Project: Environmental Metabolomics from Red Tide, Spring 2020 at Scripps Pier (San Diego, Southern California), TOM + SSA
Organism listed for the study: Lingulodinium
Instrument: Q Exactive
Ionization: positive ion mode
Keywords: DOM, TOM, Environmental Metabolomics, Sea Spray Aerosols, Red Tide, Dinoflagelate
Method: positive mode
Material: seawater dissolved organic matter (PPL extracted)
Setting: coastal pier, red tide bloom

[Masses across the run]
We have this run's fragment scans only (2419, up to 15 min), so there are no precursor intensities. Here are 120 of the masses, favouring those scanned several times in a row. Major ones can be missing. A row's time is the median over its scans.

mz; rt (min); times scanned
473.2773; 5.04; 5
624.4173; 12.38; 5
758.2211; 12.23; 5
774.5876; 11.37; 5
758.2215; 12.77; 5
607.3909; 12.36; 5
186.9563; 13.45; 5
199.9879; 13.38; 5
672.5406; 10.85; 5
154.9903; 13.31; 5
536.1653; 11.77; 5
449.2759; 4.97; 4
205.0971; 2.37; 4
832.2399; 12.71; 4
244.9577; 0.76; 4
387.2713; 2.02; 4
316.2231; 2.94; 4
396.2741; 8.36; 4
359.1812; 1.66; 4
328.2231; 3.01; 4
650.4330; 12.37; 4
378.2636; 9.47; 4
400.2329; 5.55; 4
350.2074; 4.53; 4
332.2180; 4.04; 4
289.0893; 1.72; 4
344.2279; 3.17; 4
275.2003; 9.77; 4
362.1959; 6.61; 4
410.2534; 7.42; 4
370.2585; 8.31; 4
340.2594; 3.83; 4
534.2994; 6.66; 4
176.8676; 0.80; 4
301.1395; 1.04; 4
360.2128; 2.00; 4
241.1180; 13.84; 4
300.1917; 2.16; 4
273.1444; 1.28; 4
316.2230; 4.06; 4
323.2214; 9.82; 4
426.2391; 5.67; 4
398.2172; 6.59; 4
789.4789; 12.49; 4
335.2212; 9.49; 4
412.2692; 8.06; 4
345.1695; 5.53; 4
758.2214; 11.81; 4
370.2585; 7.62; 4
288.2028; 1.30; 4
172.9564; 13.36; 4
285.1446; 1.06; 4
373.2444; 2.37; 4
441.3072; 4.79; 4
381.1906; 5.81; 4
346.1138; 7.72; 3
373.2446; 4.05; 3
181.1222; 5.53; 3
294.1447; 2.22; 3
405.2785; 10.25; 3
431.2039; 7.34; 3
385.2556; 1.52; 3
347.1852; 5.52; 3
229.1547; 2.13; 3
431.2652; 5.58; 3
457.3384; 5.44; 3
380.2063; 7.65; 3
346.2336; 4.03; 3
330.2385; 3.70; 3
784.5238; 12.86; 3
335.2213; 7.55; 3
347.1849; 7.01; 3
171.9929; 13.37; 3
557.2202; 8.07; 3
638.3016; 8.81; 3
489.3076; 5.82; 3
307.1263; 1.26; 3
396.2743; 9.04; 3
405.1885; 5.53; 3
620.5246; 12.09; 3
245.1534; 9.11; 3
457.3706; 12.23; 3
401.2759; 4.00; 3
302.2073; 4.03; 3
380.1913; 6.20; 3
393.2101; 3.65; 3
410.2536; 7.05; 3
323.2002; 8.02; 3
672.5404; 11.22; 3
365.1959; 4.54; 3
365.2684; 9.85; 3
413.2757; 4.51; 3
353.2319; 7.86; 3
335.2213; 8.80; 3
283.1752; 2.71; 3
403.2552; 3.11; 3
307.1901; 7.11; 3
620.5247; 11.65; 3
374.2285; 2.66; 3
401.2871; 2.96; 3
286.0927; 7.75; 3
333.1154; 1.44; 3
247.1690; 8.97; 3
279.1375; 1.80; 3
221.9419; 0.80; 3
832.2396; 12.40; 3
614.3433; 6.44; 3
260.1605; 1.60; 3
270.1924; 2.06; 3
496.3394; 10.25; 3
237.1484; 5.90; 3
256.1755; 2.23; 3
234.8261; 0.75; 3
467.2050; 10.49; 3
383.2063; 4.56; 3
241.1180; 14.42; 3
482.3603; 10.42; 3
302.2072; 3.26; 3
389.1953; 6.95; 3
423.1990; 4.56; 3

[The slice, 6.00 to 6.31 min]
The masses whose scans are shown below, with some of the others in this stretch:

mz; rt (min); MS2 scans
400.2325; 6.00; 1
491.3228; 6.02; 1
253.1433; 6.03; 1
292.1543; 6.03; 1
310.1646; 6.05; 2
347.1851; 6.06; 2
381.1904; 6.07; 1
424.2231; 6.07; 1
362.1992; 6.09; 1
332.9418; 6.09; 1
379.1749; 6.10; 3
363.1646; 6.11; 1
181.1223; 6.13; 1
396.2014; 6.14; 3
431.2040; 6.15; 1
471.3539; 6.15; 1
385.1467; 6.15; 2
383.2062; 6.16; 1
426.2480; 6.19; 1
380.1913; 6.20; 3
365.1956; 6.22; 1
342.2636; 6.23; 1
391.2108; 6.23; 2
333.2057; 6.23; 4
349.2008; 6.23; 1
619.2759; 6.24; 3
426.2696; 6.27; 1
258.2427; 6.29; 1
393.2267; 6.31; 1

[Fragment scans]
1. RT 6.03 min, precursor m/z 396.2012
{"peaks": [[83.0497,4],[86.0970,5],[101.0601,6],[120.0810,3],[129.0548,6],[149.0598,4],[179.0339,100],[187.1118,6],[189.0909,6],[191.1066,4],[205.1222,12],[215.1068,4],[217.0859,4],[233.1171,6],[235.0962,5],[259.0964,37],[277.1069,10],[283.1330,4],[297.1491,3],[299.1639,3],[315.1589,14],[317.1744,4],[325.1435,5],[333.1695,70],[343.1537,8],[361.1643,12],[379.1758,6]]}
Composition C20H30NO7+; not identified further. (p = 0.99).
Peaks: 101.0601 C5H9O2+ | 129.0548 C6H9O3+ | 179.0339 C9H7O4+ | 187.1118 C13H15O+ | 189.0909 C12H13O2+ | 191.1066 C12H15O2+ | 205.1222 C13H17O2+ | 233.1171 C14H17O3+ | 235.0962 C13H15O4+ | 277.1069 C15H17O5+ | 283.1330 C18H19O3+ | 315.1589 C19H23O4+ | 325.1435 C20H21O4+ | 333.1695 C19H25O5+ (loss of CH5NO2) | 343.1537 C20H23O5+ (loss of 2 H2O + NH3) | 361.1643 C20H25O6+ (loss of H2O + NH3) | 379.1758 C20H27O7+ (loss of NH3)

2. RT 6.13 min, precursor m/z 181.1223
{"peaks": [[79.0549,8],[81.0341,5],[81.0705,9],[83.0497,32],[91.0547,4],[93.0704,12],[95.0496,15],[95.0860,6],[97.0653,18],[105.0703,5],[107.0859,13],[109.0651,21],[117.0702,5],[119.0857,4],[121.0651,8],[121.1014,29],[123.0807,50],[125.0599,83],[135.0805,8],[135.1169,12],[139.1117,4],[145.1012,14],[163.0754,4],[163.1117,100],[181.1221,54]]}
Composition C11H17O2+; not identified further. (p = 1.00).
Peaks: 79.0549 C6H7+ | 81.0341 C5H5O+ | 81.0705 C6H9+ | 83.0497 C5H7O+ (loss of C6H10O) | 93.0704 C7H9+ (loss of C4H8O2) | 95.0496 C6H7O+ (loss of C5H10O) | 95.0860 C7H11+ (loss of C4H6O2) | 97.0653 C6H9O+ (loss of C5H8O) | 105.0703 C8H9+ (loss of C3H8O2) | 107.0859 C8H11+ (loss of C3H6O2) | 109.0651 C7H9O+ (loss of C4H8O) | 117.0702 C9H9+ | 121.0651 C8H9O+ (loss of C3H8O) | 121.1014 C9H13+ (loss of C2H4O2) | 123.0807 C8H11O+ (loss of C3H6O) | 125.0599 C7H9O2+ (loss of C4H8) | 135.0805 C9H11O+ (loss of C2H6O) | 135.1169 C10H15+ (loss of CH2O2) | 139.1117 C9H15O+ (loss of C2H2O) | 145.1012 C11H13+ (loss of 2 H2O) | 163.1117 C11H15O+ (loss of H2O) | 181.1221 C11H17O2+ (precursor)

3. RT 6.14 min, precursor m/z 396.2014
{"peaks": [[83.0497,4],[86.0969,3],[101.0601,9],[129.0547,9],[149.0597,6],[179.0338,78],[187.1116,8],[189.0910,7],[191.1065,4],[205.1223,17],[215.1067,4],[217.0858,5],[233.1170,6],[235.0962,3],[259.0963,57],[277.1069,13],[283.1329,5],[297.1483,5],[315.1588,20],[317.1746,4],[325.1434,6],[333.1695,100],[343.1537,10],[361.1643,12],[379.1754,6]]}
Likely formula C20H26O7 ([M+NH4]+, ion C20H30NO7+). (p = 0.93).
Peaks: 101.0601 C5H9O2+ | 129.0547 C6H9O3+ | 149.0597 C9H9O2+ | 179.0338 C9H7O4+ | 187.1116 C13H15O+ | 189.0910 C12H13O2+ | 191.1065 C12H15O2+ | 205.1223 C13H17O2+ | 217.0858 C13H13O3+ | 233.1170 C14H17O3+ | 277.1069 C15H17O5+ | 283.1329 C18H19O3+ | 297.1483 C19H21O3+ | 315.1588 C19H23O4+ | 325.1434 C20H21O4+ | 333.1695 C19H25O5+ (loss of CH5NO2) | 343.1537 C20H23O5+ (loss of 2 H2O + NH3) | 361.1643 C20H25O6+ (loss of H2O + NH3) | 379.1754 C20H27O7+ (loss of NH3)

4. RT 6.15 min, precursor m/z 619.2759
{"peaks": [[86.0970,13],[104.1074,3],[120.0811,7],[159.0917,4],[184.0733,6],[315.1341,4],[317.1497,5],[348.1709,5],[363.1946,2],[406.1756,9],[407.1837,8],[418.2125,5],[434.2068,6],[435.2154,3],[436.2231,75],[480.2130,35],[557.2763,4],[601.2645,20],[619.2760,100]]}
Likely formula C33H38N4O8 ([M+H]+, ion C33H39N4O8+). (p = 0.92).
Peaks: 86.0970 C5H12N+ | 104.1074 C5H14NO+ | 120.0811 C8H10N+ | 159.0917 C10H11N2+ | 315.1341 C17H19N2O4+ | 317.1497 C17H21N2O4+ | 348.1709 C21H22N3O2+ | 406.1756 C23H24N3O4+ | 407.1837 C23H25N3O4+• | 418.2125 C25H28N3O3+ | 434.2068 C25H28N3O4+ | 436.2231 C25H30N3O4+ | 480.2130 C26H30N3O6+ | 557.2763 C32H37N4O5+ (loss of CH2O3) | 601.2645 C33H37N4O7+ (loss of H2O) | 619.2760 C33H39N4O8+ (precursor)

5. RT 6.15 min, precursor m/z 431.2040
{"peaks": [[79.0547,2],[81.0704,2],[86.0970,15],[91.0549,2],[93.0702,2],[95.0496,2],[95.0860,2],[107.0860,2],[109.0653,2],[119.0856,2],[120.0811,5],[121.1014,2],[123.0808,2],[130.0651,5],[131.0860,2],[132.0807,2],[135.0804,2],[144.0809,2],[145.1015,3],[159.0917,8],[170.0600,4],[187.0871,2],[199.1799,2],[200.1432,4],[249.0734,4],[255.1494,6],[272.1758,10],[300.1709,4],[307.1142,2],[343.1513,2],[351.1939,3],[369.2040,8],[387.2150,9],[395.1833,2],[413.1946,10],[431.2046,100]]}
Mass differences fit H2O to 413.1946, 2 H2O to 395.1833, CO2 to 387.2150. Low-mass fragments fit 159.0917 C10H11N2+, 145.1015 C11H13+, 144.0809 C10H10N+, 135.0804 C9H11O+, 132.0807 C9H10N+, 131.0860 C10H11+, 130.0651 C9H8N+, 123.0808 C8H11O+, 121.1014 C9H13+, 120.0811 C8H10N+, 119.0856 C9H11+, 109.0653 C7H9O+, 107.0860 C8H11+, 95.0860 C7H11+, 95.0496 C6H7O+, 93.0702 C7H9+, 91.0549 C7H7+, 86.0970 C5H12N+, 81.0704 C6H9+, 79.0547 C6H7+. Commonly read as 159.0917 (tryptophan immonium), 130.0651 (indole methylene), 120.0811 (phenylalanine immonium), though other structures fit. Tentative formulas, best first: C20H27N6O5+, score 0.23.

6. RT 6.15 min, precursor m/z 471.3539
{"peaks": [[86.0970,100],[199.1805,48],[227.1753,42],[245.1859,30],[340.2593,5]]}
Likely formula C24H46N4O5 ([M+H]+, ion C24H47N4O5+). (p = 0.99).
Peaks: 86.0970 C5H12N+ | 199.1805 C11H23N2O+ | 227.1753 C12H23N2O2+ | 245.1859 C12H25N2O3+ | 340.2593 C18H34N3O3+

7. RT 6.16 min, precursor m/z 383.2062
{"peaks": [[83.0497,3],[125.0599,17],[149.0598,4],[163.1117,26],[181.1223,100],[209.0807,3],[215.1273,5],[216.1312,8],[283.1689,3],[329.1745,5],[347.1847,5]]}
Tentative composition C20H31O7+. (p = 0.81).
Peaks: 125.0599 C7H9O2+ | 163.1117 C11H15O+ | 181.1223 C11H17O2+ | 215.1273 C11H19O4+ | 329.1745 C20H25O4+ (loss of 3 H2O) | 347.1847 C20H27O5+ (loss of 2 H2O)

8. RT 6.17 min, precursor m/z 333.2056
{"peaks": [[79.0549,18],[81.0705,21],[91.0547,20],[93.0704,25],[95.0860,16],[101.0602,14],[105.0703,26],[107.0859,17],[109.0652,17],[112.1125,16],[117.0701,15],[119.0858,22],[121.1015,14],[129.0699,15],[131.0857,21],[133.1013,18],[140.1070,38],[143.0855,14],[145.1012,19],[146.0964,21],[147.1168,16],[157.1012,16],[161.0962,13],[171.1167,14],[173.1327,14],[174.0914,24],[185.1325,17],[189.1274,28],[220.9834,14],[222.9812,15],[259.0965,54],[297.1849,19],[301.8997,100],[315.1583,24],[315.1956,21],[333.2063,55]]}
Mass differences fit H2O to 315.1956, 2 H2O to 297.1849. Low-mass fragments fit 173.1327 C13H17+, 171.1167 C13H15+, 157.1012 C12H13+, 147.1168 C11H15+, 146.0964 C10H12N+, 145.1012 C11H13+, 143.0855 C11H11+, 140.1070 C8H14NO+, 133.1013 C10H13+, 131.0857 C10H11+, 129.0699 C10H9+, 121.1015 C9H13+, 119.0858 C9H11+, 117.0701 C9H9+, 112.1125 C7H14N+, 109.0652 C7H9O+, 107.0859 C8H11+, 105.0703 C8H9+, 101.0602 C5H9O2+, 95.0860 C7H11+, 93.0704 C7H9+, 91.0547 C7H7+, 79.0549 C6H7+. Commonly read as 91.0547 (benzyl or tropylium), though other structures fit.

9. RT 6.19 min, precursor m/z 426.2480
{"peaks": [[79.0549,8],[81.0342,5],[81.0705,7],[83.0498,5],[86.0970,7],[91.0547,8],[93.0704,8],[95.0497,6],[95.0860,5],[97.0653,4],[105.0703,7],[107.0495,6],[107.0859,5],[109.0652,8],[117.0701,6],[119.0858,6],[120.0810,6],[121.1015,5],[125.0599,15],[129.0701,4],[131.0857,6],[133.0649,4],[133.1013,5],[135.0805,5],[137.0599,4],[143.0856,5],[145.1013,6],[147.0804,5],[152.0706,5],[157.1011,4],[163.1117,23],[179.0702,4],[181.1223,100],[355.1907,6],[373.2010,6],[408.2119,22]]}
Tentative formulas, best first: C22H36NO7+, score 0.87. Under C22H36NO7+: assigned ions: 373.2010 C22H29O5+, 355.1907 C22H27O4+, 181.1223 C11H17O2+, 179.0702 C10H11O3+, 163.1117 C11H15O+, 157.1011 C12H13+, 152.0706 C8H10NO2+, 147.0804 C10H11O+, 145.1013 C11H13+, 143.0856 C11H11+, 137.0599 C8H9O2+, 135.0805 C9H11O+, 133.1013 C10H13+, 133.0649 C9H9O+, 131.0857 C10H11+, 129.0701 C10H9+, 125.0599 C7H9O2+, 121.1015 C9H13+, 119.0858 C9H11+, 117.0701 C9H9+, 109.0652 C7H9O+, 107.0859 C8H11+, 107.0495 C7H7O+, 105.0703 C8H9+, 97.0653 C6H9O+, 95.0860 C7H11+, 95.0497 C6H7O+, 93.0704 C7H9+, 91.0547 C7H7+, 83.0498 C5H7O+, 81.0705 C6H9+, 81.0342 C5H5O+, 79.0549 C6H7+.

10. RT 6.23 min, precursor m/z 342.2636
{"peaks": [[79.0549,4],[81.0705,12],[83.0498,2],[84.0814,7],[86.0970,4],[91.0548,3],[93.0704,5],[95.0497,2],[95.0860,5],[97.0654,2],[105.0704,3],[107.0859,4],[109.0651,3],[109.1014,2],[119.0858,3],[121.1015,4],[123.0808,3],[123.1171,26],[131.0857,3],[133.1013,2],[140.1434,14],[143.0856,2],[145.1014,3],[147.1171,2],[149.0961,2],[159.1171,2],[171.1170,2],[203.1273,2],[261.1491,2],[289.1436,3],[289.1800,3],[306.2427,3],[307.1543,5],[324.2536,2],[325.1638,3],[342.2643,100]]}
Composition C19H36NO4+; not identified further. (p = 0.99).
Peaks: 79.0549 C6H7+ | 81.0705 C6H9+ | 83.0498 C5H7O+ | 84.0814 C5H10N+ | 86.0970 C5H12N+ | 91.0548 C7H7+ | 93.0704 C7H9+ | 95.0497 C6H7O+ | 95.0860 C7H11+ | 97.0654 C6H9O+ | 105.0704 C8H9+ | 107.0859 C8H11+ | 109.0651 C7H9O+ | 109.1014 C8H13+ | 119.0858 C9H11+ | 121.1015 C9H13+ | 123.0808 C8H11O+ | 123.1171 C9H15+ | 131.0857 C10H11+ | 133.1013 C10H13+ | 140.1434 C9H18N+ | 143.0856 C11H11+ | 145.1014 C11H13+ | 147.1171 C11H15+ | 149.0961 C10H13O+ | 159.1171 C12H15+ | 171.1170 C13H15+ | 203.1273 C10H19O4+ | 306.2427 C19H32NO2+ (loss of 2 H2O) | 324.2536 C19H34NO3+ (loss of H2O) | 342.2643 C19H36NO4+ (precursor)

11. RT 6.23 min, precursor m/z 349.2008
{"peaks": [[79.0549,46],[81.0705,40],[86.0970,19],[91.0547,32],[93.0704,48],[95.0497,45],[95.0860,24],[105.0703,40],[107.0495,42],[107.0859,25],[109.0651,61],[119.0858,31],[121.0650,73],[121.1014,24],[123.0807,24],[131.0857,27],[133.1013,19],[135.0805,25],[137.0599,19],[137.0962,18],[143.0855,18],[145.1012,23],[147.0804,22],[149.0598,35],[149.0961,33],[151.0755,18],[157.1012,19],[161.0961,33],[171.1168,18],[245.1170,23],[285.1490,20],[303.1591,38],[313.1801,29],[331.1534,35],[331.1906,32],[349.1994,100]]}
The ion is best explained as C20H29O5+.
Peaks: 79.0549 C6H7+ | 81.0705 C6H9+ | 91.0547 C7H7+ | 93.0704 C7H9+ | 95.0497 C6H7O+ | 95.0860 C7H11+ | 105.0703 C8H9+ | 107.0495 C7H7O+ | 107.0859 C8H11+ | 109.0651 C7H9O+ | 119.0858 C9H11+ | 121.0650 C8H9O+ | 121.1014 C9H13+ | 123.0807 C8H11O+ | 131.0857 C10H11+ | 133.1013 C10H13+ | 135.0805 C9H11O+ | 137.0599 C8H9O2+ | 137.0962 C9H13O+ | 143.0855 C11H11+ | 145.1012 C11H13+ | 147.0804 C10H11O+ | 149.0598 C9H9O2+ | 149.0961 C10H13O+ | 151.0755 C9H11O2+ | 157.1012 C12H13+ | 161.0961 C11H13O+ | 171.1168 C13H15+ | 245.1170 C15H17O3+ | 285.1490 C18H21O3+ | 303.1591 C18H23O4+ (loss of C2H6O) | 313.1801 C20H25O3+ (loss of 2 H2O) | 331.1906 C20H27O4+ (loss of H2O) | 349.1994 C20H29O5+ (precursor)

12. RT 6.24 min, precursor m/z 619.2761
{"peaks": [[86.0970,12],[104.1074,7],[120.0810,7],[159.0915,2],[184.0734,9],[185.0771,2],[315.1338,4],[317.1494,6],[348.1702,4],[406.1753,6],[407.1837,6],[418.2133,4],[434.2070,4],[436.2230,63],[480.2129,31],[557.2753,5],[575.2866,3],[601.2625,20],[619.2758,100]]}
Likely formula C33H38N4O8 ([M+H]+, ion C33H39N4O8+). (p = 0.91).
Peaks: 86.0970 C5H12N+ | 104.1074 C5H14NO+ | 120.0810 C8H10N+ | 315.1338 C17H19N2O4+ | 317.1494 C17H21N2O4+ | 348.1702 C21H22N3O2+ | 406.1753 C23H24N3O4+ | 418.2133 C25H28N3O3+ | 434.2070 C25H28N3O4+ | 436.2230 C25H30N3O4+ | 480.2129 C26H30N3O6+ | 557.2753 C32H37N4O5+ (loss of CH2O3) | 575.2866 C32H39N4O6+ (loss of CO2) | 619.2758 C33H39N4O8+ (precursor)

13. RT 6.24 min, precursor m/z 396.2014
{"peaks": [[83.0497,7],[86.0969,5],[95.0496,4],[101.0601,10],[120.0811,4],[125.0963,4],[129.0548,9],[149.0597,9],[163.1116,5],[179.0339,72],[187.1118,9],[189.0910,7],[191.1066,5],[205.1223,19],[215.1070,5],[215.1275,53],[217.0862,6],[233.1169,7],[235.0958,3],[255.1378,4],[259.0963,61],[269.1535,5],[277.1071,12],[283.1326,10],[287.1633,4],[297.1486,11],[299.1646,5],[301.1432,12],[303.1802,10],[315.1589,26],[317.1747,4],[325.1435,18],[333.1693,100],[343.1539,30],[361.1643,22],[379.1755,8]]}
Composition C20H30NO7+; not identified further. (p = 0.99).
Peaks: 83.0497 C5H7O+ | 95.0496 C6H7O+ | 101.0601 C5H9O2+ | 129.0548 C6H9O3+ | 149.0597 C9H9O2+ | 163.1116 C11H15O+ | 179.0339 C9H7O4+ | 187.1118 C13H15O+ | 189.0910 C12H13O2+ | 191.1066 C12H15O2+ | 205.1223 C13H17O2+ | 215.1070 C14H15O2+ | 215.1275 C11H19O4+ | 217.0862 C13H13O3+ | 233.1169 C14H17O3+ | 255.1378 C17H19O2+ | 269.1535 C18H21O2+ | 277.1071 C15H17O5+ | 283.1326 C18H19O3+ | 297.1486 C19H21O3+ | 299.1646 C19H23O3+ | 301.1432 C18H21O4+ | 303.1802 C15H27O6+ (loss of C5H3NO) | 315.1589 C19H23O4+ | 317.1747 C19H25O4+ (loss of CH5NO3) | 325.1435 C20H21O4+ | 333.1693 C19H25O5+ (loss of CH5NO2) | 343.1539 C20H23O5+ (loss of 2 H2O + NH3) | 361.1643 C20H25O6+ (loss of H2O + NH3) | 379.1755 C20H27O7+ (loss of NH3)

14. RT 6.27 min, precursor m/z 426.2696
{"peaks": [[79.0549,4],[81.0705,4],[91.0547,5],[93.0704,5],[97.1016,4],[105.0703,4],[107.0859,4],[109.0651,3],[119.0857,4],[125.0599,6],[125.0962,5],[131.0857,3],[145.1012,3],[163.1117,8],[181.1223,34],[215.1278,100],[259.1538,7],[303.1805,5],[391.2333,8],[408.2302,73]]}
Low-mass fragments fit 163.1117 C11H15O+, 125.0599 C7H9O2+.

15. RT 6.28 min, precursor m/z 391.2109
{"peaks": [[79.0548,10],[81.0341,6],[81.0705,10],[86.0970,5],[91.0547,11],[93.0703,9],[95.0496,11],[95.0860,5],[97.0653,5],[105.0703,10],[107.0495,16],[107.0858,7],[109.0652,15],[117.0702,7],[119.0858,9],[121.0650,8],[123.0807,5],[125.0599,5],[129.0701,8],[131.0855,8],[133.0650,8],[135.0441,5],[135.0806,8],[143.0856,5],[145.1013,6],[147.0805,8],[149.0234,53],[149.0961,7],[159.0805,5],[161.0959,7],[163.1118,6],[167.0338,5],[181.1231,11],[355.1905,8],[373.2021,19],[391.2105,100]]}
Composition C22H31O6+; not identified further. This ion alone may not settle the call. (p = 0.97).
Peaks: 79.0548 C6H7+ | 81.0341 C5H5O+ | 81.0705 C6H9+ | 91.0547 C7H7+ | 93.0703 C7H9+ | 95.0496 C6H7O+ | 95.0860 C7H11+ | 97.0653 C6H9O+ | 105.0703 C8H9+ | 107.0495 C7H7O+ | 107.0858 C8H11+ | 109.0652 C7H9O+ | 117.0702 C9H9+ | 119.0858 C9H11+ | 121.0650 C8H9O+ | 123.0807 C8H11O+ | 125.0599 C7H9O2+ | 129.0701 C10H9+ | 131.0855 C10H11+ | 133.0650 C9H9O+ | 135.0441 C8H7O2+ | 135.0806 C9H11O+ | 143.0856 C11H11+ | 145.1013 C11H13+ | 147.0805 C10H11O+ | 149.0234 C8H5O3+ | 149.0961 C10H13O+ | 159.0805 C11H11O+ | 161.0959 C11H13O+ | 163.1118 C11H15O+ | 167.0338 C8H7O4+ | 181.1231 C11H17O2+ | 355.1905 C22H27O4+ (loss of 2 H2O) | 373.2021 C22H29O5+ (loss of H2O) | 391.2105 C22H31O6+ (precursor)

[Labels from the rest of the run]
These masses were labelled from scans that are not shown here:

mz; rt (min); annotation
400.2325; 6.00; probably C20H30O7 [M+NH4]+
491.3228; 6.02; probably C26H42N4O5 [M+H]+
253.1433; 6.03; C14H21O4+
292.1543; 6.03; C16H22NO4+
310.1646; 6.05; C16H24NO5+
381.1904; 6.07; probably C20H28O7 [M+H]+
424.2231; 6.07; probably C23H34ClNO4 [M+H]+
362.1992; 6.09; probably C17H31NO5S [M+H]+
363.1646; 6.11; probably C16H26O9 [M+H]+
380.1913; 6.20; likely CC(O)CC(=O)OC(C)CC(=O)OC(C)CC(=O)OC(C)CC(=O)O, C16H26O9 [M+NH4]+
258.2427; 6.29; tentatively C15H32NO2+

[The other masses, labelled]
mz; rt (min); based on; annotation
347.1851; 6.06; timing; probably [M+H-2H2O]+ of the molecule that gives 400.2325 (C20H30O7)
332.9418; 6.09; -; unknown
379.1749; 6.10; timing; probably [M+H]+ of the molecule that gives 396.2014 (C20H26O7)
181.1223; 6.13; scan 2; C11H17O2+
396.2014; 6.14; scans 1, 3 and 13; probably C20H26O7 [M+NH4]+
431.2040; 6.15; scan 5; unknown
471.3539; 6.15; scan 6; probably C24H46N4O5 [M+H]+
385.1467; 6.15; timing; probably [M+Na]+ of the molecule that gives 380.1913 (C16H26O9)
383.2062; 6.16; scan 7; tentatively C20H31O7+
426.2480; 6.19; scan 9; unknown
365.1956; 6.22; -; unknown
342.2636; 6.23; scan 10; C19H36NO4+
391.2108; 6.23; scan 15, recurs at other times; probably C22H31O6+ (perhaps background, or a peak's tail)
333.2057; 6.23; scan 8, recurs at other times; unknown (perhaps background, or a peak's tail)
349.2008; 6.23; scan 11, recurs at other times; C20H29O5+ (perhaps background, or a peak's tail)
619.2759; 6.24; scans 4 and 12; probably C33H38N4O8 [M+H]+
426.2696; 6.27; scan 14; unknown
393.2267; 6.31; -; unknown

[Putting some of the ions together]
- At 6.00 min, 2 masses probably come from one molecule, C20H30O7: 400.2325 [M+NH4]+ and 347.1851 [M+H-2H2O]+.
- At 6.14 min, 2 masses probably come from one molecule, C20H26O7: 396.2014 [M+NH4]+ and 379.1749 [M+H]+.
- At 6.20 min, 2 masses probably come from one molecule, likely CC(O)CC(=O)OC(C)CC(=O)OC(C)CC(=O)OC(C)CC(=O)O (C16H26O9): 380.1913 [M+NH4]+ and 385.1467 [M+Na]+.